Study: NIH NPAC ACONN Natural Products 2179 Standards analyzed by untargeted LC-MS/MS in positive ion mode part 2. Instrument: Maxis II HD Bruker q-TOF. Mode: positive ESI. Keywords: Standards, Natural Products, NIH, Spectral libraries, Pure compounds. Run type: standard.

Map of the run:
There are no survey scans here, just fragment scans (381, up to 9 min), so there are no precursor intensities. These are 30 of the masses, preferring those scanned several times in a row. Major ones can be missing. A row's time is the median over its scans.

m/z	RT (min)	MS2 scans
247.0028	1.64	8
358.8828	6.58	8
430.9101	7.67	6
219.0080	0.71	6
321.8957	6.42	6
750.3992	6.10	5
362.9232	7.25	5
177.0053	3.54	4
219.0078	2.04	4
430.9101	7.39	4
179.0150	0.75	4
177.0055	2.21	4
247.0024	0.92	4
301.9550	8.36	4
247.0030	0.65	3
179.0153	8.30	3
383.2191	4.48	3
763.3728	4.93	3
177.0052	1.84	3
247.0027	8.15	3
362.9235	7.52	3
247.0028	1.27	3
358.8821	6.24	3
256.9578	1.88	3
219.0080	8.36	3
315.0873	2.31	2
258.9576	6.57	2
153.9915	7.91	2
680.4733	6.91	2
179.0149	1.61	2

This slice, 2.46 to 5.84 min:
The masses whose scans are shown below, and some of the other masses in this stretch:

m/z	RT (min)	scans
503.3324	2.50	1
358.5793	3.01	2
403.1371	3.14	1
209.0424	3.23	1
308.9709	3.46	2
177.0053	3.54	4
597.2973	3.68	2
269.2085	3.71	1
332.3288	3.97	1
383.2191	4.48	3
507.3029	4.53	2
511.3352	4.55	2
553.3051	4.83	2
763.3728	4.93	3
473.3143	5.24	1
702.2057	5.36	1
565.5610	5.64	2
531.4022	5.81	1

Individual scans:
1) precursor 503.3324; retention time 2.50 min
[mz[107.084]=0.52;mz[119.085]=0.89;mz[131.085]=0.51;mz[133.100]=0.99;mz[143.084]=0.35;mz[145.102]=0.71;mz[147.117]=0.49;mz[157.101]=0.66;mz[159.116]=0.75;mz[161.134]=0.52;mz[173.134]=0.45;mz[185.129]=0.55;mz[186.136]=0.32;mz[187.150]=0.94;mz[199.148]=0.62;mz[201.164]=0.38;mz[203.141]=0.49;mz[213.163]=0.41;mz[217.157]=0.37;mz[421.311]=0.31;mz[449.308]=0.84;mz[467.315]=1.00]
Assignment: Composition C30H47O6+; not identified further. Estimated probability 0.98.

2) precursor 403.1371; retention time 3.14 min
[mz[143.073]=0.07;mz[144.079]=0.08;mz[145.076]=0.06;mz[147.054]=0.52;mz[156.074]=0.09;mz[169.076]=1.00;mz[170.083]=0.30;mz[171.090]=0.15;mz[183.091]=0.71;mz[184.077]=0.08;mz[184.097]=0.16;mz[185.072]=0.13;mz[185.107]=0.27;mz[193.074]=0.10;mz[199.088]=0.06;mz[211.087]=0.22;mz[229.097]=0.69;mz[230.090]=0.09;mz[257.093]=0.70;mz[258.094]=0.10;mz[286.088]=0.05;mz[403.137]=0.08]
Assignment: C22H19N4O4+; most likely C22H18N4O4 as [M+H]+. No structure assigned. Estimated probability 0.96.
Possible structures (probability): 0.09 Fumigatoside F, CC1NC2N(C1=O)c1ccccc1C2(O)CC(C(=O)O)n1cnc2ccccc2c1=O as [M+H-H2O]+; 0.09 Tryptoquivaline F, CC1NC2N(C1=O)c1ccccc1C21CC(n2cnc3ccccc3c2=O)C(=O)O1 as [M+H]+; 0.82 none of these

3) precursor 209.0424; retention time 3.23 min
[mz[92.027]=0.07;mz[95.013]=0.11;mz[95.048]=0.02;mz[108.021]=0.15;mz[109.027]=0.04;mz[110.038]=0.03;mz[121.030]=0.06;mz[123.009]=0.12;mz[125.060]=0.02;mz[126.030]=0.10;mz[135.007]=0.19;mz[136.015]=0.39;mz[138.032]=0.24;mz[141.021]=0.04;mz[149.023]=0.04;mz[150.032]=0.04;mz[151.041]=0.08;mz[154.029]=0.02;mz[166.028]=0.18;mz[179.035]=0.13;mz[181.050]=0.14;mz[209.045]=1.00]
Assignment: Composition C10H9O5+; not identified further. Estimated probability 1.00.
Possible structures (probability): 0.10 5,6-dimethoxy-1-benzofuran-4,7-dione, COC1=C(OC)C(=O)c2occc2C1=O as [M+H]+; 0.09 COC(=O)c1cc(O)cc(OC)c1C(=O)O as [M+H-H2O]+ (in silico); 0.06 4,6-dimethoxy-1-benzofuran-2,3-dione, COc1cc(OC)c2c(c1)OC(=O)C2=O as [M+H]+; 0.75 none of these

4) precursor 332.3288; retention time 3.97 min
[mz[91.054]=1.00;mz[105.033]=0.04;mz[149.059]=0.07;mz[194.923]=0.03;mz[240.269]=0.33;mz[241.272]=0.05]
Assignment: Composition C23H42N+; not identified further. Estimated probability 1.00.

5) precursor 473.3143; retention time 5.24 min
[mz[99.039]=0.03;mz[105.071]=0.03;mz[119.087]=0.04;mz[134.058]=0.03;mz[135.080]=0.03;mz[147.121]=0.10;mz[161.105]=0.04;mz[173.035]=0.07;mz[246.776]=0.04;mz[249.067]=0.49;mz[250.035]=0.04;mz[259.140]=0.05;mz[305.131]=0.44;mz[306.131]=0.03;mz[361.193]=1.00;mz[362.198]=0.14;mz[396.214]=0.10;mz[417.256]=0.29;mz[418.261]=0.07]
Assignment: C29H46O3P+; most likely C29H45O3P as [M+H]+. No structure assigned. Estimated probability 0.91. Class: Benzene and substituted derivatives.
Possible structures for C29H45O3P [M+H]+ (probability): 0.25 CC(C)(C)c1ccc(OP(C)(=O)Oc2ccc(C(C)(C)C)cc2C(C)(C)C)c(C(C)(C)C)c1; 0.14 bis(2,4-ditert-butylphenyl) methyl phosphite, COP(Oc1ccc(C(C)(C)C)cc1C(C)(C)C)Oc1ccc(C(C)(C)C)cc1C(C)(C)C; 0.11 Cc1cc(C(C)(C)C)c(OP(O)Oc2ccc(C(C)(C)C)cc2C(C)(C)C)c(C(C)(C)C)c1; 0.50 none of these

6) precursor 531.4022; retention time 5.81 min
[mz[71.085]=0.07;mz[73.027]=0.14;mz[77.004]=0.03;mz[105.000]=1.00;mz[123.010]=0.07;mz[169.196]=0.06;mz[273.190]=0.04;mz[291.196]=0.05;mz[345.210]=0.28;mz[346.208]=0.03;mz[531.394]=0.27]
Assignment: C30H59O5S+; most likely C30H58O5S as [M+H]+. No structure assigned. Estimated probability 0.99. Class: Carboxylic acids and derivatives.
Possible structures for C30H58O5S [M+H]+ (probability): 0.44 Didodecyl 3,3'-sulphinylbispropionate, CCCCCCCCCCCCOC(=O)CC[S+]([O-])CCC(=O)OCCCCCCCCCCCC; 0.04 CCCCCCCCCCCCOC(=O)CCSCCC(=O)OCCCCCCC(O)CCCCC; 0.03 CCCCCCCCCCCCOC(=O)CCSCC(O)C(=O)OCCCCCCCCCCCC; 0.03 CCCCCCCCCCCCOC(=O)CCSCCC(=O)OCCCCCCCCCCCCO (in silico); 0.46 none of these

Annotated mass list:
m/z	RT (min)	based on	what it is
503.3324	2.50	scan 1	C30H47O6+
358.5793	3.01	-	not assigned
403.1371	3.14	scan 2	probably C22H18N4O4 [M+H]+
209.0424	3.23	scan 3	C10H9O5+
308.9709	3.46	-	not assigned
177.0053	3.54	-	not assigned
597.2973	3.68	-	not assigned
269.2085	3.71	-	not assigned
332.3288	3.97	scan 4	C23H42N+
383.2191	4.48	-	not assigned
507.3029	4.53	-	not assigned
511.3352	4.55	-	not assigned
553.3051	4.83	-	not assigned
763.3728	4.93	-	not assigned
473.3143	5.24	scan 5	probably C29H45O3P [M+H]+
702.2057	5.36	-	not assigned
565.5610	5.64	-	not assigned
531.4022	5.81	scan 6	probably C30H58O5S [M+H]+